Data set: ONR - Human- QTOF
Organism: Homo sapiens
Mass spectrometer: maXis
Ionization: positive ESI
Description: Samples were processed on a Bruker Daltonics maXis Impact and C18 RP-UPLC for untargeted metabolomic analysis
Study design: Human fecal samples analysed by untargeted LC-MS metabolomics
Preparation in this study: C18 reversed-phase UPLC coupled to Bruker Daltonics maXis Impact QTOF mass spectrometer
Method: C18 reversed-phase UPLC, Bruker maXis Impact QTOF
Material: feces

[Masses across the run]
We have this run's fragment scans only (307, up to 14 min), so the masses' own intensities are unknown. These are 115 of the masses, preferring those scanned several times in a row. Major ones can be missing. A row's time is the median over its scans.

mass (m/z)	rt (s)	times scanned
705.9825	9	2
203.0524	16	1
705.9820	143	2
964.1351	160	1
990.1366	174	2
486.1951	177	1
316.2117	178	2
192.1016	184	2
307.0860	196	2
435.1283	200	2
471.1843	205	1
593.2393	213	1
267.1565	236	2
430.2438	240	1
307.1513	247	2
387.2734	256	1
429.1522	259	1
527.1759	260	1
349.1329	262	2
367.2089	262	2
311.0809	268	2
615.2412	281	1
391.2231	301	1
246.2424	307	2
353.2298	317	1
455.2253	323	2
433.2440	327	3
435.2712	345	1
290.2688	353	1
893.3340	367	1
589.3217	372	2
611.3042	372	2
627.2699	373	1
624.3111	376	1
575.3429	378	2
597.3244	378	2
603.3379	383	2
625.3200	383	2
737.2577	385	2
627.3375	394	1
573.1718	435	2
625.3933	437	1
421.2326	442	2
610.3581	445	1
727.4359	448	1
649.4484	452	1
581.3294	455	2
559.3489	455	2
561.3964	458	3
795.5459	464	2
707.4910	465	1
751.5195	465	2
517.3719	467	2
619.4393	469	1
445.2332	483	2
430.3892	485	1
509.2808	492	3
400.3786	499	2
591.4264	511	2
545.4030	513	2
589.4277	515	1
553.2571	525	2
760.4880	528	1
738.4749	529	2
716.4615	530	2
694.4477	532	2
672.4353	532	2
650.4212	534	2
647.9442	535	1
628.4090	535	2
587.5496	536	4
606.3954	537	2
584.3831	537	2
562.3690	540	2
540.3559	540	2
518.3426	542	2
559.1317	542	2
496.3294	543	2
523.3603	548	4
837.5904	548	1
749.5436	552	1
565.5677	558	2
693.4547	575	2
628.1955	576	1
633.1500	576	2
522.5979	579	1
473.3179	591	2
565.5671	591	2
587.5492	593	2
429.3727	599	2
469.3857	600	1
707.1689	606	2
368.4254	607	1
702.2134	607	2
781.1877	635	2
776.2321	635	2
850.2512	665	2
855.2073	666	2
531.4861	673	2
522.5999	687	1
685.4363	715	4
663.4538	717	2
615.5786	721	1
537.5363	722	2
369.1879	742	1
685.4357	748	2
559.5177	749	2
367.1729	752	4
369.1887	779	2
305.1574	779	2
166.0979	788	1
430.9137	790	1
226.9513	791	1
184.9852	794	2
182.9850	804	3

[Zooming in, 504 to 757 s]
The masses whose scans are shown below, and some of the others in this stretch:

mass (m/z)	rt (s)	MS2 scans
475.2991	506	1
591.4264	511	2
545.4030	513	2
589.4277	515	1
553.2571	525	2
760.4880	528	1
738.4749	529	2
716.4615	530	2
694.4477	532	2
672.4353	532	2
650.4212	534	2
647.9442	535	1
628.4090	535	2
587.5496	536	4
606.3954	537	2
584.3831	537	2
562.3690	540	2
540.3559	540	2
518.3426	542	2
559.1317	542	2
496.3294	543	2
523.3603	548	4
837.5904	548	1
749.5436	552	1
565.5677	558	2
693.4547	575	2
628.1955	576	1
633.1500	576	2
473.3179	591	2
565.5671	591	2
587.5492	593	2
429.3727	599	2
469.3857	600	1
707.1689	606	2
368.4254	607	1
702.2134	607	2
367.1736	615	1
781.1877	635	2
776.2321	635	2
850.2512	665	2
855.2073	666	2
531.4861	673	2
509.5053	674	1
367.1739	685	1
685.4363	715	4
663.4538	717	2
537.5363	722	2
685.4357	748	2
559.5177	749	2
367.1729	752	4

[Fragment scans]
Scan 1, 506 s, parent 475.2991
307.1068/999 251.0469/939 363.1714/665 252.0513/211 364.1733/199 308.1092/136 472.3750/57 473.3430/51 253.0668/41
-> C28H44O4P+; most likely C28H43O4P as [M+H]+. No structure assigned.
Fragment ions:
- 363.1714: C20H28O4P+ (loss of C8H16)
- 251.0469: C12H12O4P+

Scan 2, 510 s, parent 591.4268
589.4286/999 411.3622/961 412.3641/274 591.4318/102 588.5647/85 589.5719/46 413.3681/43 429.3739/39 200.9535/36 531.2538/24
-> C35H59O7+; most likely C35H58O7 as [M+H]+. No structure assigned.

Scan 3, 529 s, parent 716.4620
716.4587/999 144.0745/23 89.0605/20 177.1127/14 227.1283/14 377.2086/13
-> Best ion formula, uncertain: C34H70NO12S+. This scan alone may not settle the call.
Fragment ions:
- 716.4587: precursor
- 377.2086: C25H29O3+
- 227.1283: C12H19O4+
- 177.1127: C8H17O4+
- 89.0605: C4H9O2+

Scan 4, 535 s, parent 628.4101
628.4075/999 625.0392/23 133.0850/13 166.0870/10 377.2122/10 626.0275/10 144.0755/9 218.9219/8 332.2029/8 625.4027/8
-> Best ion formula, uncertain: C30H62NO10S+. This scan alone may not settle the call.

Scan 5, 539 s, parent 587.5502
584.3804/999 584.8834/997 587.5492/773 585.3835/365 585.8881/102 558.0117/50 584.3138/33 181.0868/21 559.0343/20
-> Best ion formula, uncertain: C36H72N2NaO2+. This ion alone may not settle the call. Much of the strong signal is not assigned to this ion.

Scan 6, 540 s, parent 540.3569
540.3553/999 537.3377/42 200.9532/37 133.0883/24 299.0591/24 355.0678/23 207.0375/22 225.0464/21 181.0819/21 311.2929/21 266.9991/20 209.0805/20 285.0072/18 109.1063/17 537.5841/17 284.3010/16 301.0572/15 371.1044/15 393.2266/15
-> Best ion formula, uncertain: C26H54NO8S+. This scan alone may not settle the call.

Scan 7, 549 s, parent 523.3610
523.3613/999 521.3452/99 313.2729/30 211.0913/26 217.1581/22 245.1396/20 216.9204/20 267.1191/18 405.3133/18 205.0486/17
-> Best ion formula, uncertain: C28H52NaO7+.

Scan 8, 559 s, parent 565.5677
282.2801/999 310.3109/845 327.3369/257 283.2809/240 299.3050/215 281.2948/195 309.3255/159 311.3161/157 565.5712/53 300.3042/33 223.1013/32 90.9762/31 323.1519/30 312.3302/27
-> Likely N-[2-(hexadecanoylamino)ethyl]octadecanamide, CCCCCCCCCCCCCCCCCC(=O)NCCNC(=O)CCCCCCCCCCCCCCC or a close isomer (C36H72N2O2, [M+H]+). Class: Fatty Acyls.
Fragment ions:
- 565.5712: precursor
- 327.3369: C20H43N2O+
- 310.3109: C20H40NO+
- 309.3255: C20H41N2+
- 299.3050: C18H39N2O+
- 282.2801: C18H36NO+
- 281.2948: C18H37N2+

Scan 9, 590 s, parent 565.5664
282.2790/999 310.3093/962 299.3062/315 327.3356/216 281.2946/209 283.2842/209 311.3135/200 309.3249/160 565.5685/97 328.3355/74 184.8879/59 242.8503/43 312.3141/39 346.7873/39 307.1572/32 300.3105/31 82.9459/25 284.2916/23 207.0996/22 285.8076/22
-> Likely N-[2-(hexadecanoylamino)ethyl]octadecanamide, CCCCCCCCCCCCCCCCCC(=O)NCCNC(=O)CCCCCCCCCCCCCCC or a close isomer (C36H72N2O2, [M+H]+).
Fragment ions:
- 565.5685: precursor
- 327.3356: C20H43N2O+
- 310.3093: C20H40NO+
- 309.3249: C20H41N2+
- 299.3062: C18H39N2O+
- 282.2790: C18H36NO+
- 281.2946: C18H37N2+

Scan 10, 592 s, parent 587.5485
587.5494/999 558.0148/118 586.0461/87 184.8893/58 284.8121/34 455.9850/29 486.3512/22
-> Elutes with scan 9, and the two masses fit one molecule, C36H72N2O2, as [M+H]+ there and [M+Na]+ here. That would make the ion C36H72N2NaO2+.

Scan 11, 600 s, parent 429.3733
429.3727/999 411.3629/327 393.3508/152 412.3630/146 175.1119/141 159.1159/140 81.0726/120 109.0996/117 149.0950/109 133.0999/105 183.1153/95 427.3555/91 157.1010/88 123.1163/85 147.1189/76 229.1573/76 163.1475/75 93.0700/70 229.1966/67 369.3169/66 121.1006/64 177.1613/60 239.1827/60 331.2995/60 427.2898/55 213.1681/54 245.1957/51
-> C29H49O2+; most likely C29H48O2 as [M+H]+. No structure assigned.
Ranked candidates for C29H48O2 [M+H]+:
- CCC(CCC(C)C1CCC2C3C(=O)C=C4CC(O)CCC4(C)C3CCC12C)C(C)C (0.25)
- CCC(CCC(C)C1CCC2C3C(C=O)=C4CC(O)CCC4(C)C3CCC12C)C(C)C (0.14)
- Stigmastane-3,6-dione, CCC(CCC(C)C1CCC2C3CC(=O)C4CC(=O)CCC4(C)C3CCC12C)C(C)C (0.09)
- Halosterol B, CCC(CC(O)C(C)C1CCC2C3C=CC4=CC(O)CCC4(C)C3CCC12C)C(C)C (0.03)
- other (0.49)
Fragment ions:
- 429.3727: precursor
- 411.3629: C29H47O+ (loss of H2O)
- 393.3508: C29H45+ (loss of 2 H2O)
- 369.3169: C26H41O+ (loss of C3H8O)
- 331.2995: C23H39O+ (loss of C6H10O)
- 229.1966: C17H25+
- 229.1573: C16H21O+
- 175.1119: C12H15O+
- 163.1475: C12H19+
- 159.1159: C12H15+
- 157.1010: C12H13+
- 149.0950: C10H13O+
- 123.1163: C9H15+
- 121.1006: C9H13+
- 93.0700: C7H9+

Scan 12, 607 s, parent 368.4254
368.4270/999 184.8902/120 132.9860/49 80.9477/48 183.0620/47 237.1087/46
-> Best ion formula, uncertain: C25H54N+.

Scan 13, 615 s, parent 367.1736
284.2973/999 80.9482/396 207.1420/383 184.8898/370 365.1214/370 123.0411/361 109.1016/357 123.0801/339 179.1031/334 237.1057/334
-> Best ion formula, uncertain: C17H28NaO7+. This spectrum alone may not be enough to confirm it. Much of the strong signal is not assigned to this ion.

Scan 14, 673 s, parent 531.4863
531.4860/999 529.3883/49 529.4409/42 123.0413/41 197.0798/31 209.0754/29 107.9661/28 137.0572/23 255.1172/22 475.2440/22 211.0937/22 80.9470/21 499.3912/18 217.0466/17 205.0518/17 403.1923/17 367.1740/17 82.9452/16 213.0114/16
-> Ion formula C32H64N2NaO2+; adduct and structure open. This ion alone may not settle the call.

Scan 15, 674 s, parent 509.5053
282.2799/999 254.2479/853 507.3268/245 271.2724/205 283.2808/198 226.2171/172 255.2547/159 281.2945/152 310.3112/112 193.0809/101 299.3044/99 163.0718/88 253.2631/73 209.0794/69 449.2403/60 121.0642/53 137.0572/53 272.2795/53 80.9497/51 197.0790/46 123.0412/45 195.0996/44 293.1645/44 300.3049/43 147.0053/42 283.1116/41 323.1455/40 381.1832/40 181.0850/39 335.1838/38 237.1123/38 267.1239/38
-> [M+H]+ of C32H64N2O2; a weak lead is N-[2-(tetradecanoylamino)ethyl]hexadecanamide, CCCCCCCCCCCCCCCC(=O)NCCNC(=O)CCCCCCCCCCCCC or something close to it.
Fragment ions:
- 310.3112: C20H40NO+ (loss of C12H25NO)
- 299.3044: C18H39N2O+
- 282.2799: C18H36NO+
- 281.2945: C18H37N2+
- 271.2724: C16H35N2O+
- 254.2479: C16H32NO+
- 253.2631: C16H33N2+
- 226.2171: C14H28NO+
- 121.0642: C8H9O+

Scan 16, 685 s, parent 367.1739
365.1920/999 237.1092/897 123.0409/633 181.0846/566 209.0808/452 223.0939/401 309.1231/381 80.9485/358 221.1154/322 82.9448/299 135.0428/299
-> Best ion formula, uncertain: C19H27O7+. Much of the strong signal is not assigned to this ion.

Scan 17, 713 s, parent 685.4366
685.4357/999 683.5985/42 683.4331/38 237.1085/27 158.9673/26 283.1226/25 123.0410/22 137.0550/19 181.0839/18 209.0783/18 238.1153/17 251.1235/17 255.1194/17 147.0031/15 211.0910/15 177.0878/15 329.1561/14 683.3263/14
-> Ion formula C42H63NaO4P+; adduct and structure open. This ion alone may not settle the call.

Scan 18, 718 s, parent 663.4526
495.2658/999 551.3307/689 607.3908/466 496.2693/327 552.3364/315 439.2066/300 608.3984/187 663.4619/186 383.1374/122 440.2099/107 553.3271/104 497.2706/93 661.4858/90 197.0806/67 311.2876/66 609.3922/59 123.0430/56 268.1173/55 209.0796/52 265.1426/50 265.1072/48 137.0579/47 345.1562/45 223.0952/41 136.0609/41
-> [M+H]+ of Tris(2,4-di-tert-butylphenyl)phosphate (C42H63O4P); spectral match. CC(C)(C)c1ccc(OP(=O)(Oc2ccc(C(C)(C)C)cc2C(C)(C)C)Oc2ccc(C(C)(C)C)cc2C(C)(C)C)c(C(C)(C)C)c1.
Fragment ions:
- 663.4619: precursor
- 608.3984: C38H57O4P+•
- 607.3908: C38H56O4P+ (loss of C4H8)
- 551.3307: C34H48O4P+ (loss of C8H16)
- 495.2658: C30H40O4P+ (loss of C12H24)
- 439.2066: C26H32O4P+

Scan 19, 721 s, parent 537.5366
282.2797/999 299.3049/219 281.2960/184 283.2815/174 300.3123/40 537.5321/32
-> [M+H]+ of C34H68N2O2; a weak lead is N-[2-(hexadecanoylamino)ethyl]hexadecanamide, CCCCCCCCCCCCCCCC(=O)NCCNC(=O)CCCCCCCCCCCCCCC or something close to it. Class: Fatty Acyls.
Fragment ions:
- 537.5321: precursor
- 299.3049: C18H39N2O+
- 282.2797: C18H36NO+
- 281.2960: C18H37N2+

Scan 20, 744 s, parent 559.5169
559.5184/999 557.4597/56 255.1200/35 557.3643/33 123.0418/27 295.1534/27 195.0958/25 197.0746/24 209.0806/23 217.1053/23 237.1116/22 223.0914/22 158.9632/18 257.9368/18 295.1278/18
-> Best ion formula, uncertain: C34H68N2NaO2+. This ion alone may not settle the call.

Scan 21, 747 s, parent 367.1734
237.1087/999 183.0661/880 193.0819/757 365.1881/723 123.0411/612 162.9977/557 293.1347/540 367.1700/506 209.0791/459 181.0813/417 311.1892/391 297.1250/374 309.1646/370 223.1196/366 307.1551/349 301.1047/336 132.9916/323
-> Best ion formula, uncertain: C17H28NaO7+. This spectrum alone may not be enough to confirm it.

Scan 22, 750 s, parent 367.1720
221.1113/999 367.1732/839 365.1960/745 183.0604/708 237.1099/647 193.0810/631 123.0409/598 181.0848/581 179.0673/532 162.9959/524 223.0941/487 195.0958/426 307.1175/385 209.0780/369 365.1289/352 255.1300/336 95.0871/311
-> Best ion formula, uncertain: C17H28NaO7+. This spectrum alone may not be enough to confirm it.

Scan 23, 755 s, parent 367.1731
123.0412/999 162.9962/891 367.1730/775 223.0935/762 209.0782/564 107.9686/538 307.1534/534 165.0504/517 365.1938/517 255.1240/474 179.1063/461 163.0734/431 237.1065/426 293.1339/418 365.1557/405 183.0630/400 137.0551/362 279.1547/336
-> Best ion formula, uncertain: C17H28NaO7+. This spectrum alone may not be enough to confirm it.
Fragment ions:
- 367.1730: precursor
- 293.1339: C14H22NaO5+ (loss of C3H6O2)
- 279.1547: C14H24NaO4+ (loss of C3H4O3)
- 255.1240: C13H19O5+ (loss of C4H9NaO2)
- 223.0935: C10H16NaO4+ (loss of C7H12O3)
- 209.0782: C9H14NaO4+ (loss of C8H14O3)
- 183.0630: C7H12NaO4+ (loss of C10H16O3)
- 179.1063: C11H15O2+ (loss of C6H13NaO5)
- 163.0734: C8H12NaO2+
- 123.0412: C5H8NaO2+

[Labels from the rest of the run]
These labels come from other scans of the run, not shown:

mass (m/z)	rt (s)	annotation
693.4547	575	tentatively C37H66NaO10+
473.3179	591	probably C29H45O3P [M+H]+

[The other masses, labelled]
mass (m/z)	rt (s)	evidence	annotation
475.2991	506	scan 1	probably C28H43O4P [M+H]+
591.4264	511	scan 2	probably C35H58O7 [M+H]+
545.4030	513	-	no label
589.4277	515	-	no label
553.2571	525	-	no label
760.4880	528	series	probably an ethoxylated polymer, in a series with steps of C2H4O
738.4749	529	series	probably an ethoxylated polymer, in a series with steps of C2H4O
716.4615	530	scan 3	tentatively C34H70NO12S+, in a PEG-type series, so probably a contaminant
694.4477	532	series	probably an ethoxylated polymer, in a series with steps of C2H4O
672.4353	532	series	probably an ethoxylated polymer, in a series with steps of C2H4O
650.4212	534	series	probably an ethoxylated polymer, in a series with steps of C2H4O
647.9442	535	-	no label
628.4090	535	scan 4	tentatively C30H62NO10S+, in a PEG-type series, so probably a contaminant
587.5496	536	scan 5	tentatively C36H72N2NaO2+ (the spectrum may be mixed)
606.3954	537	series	probably an ethoxylated polymer, in a series with steps of C2H4O
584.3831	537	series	probably an ethoxylated polymer, in a series with steps of C2H4O
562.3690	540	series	probably an ethoxylated polymer, in a series with steps of C2H4O
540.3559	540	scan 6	tentatively C26H54NO8S+, in a PEG-type series, so probably a contaminant
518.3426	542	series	probably an ethoxylated polymer, in a series with steps of C2H4O
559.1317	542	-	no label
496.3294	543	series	probably an ethoxylated polymer, in a series with steps of C2H4O
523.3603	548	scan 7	tentatively C28H52NaO7+
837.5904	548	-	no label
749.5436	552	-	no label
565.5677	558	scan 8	likely N-[2-(hexadecanoylamino)ethyl]octadecanamide or an isomer, C36H72N2O2 [M+H]+, usually a lab contaminant
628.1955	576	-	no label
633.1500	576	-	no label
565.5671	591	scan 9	likely N-[2-(hexadecanoylamino)ethyl]octadecanamide or an isomer, C36H72N2O2 [M+H]+, usually a lab contaminant
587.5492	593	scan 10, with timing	probably [M+Na]+ of the molecule that gives 565.5671 (likely N-[2-(hexadecanoylamino)ethyl]octadecanamide or an isomer), usually a lab contaminant
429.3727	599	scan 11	probably C29H48O2 [M+H]+
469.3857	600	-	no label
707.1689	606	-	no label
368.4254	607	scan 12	tentatively C25H54N+
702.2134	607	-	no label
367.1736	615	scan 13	tentatively C17H28NaO7+ (the spectrum may be mixed)
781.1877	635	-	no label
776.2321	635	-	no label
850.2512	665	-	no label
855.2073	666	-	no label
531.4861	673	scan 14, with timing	probably [M+Na]+ of the molecule that gives 509.5053 (C32H64N2O2), usually a lab contaminant
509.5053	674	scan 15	tentatively N-[2-(tetradecanoylamino)ethyl]hexadecanamide or an isomer, C32H64N2O2 [M+H]+, usually a lab contaminant
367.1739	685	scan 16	tentatively C19H27O7+ (the spectrum may be mixed)
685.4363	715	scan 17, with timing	probably [M+Na]+ of the molecule that gives 663.4538 (putatively Tris(2,4-di-tert-butylphenyl)phosphate), usually a lab contaminant
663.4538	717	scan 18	putatively Tris(2,4-di-tert-butylphenyl)phosphate, C42H63O4P [M+H]+, usually a lab contaminant
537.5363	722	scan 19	tentatively N-[2-(hexadecanoylamino)ethyl]hexadecanamide or an isomer, C34H68N2O2 [M+H]+, usually a lab contaminant
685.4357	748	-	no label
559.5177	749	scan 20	tentatively C34H68N2NaO2+
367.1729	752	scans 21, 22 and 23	tentatively C17H28NaO7+

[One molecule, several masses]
- At 591 s, 2 masses probably come from one molecule, likely N-[2-(hexadecanoylamino)ethyl]octadecanamide or an isomer (C36H72N2O2), usually a lab contaminant: 565.5671 [M+H]+ and 587.5492 [M+Na]+.
- At 674 s, 2 masses probably come from one molecule, tentatively N-[2-(tetradecanoylamino)ethyl]hexadecanamide or an isomer (C32H64N2O2), usually a lab contaminant: 509.5053 [M+H]+ and 531.4861 [M+Na]+.
- At 717 s, 2 masses probably come from one molecule, putatively Tris(2,4-di-tert-butylphenyl)phosphate (C42H63O4P), usually a lab contaminant: 663.4538 [M+H]+ and 685.4363 [M+Na]+.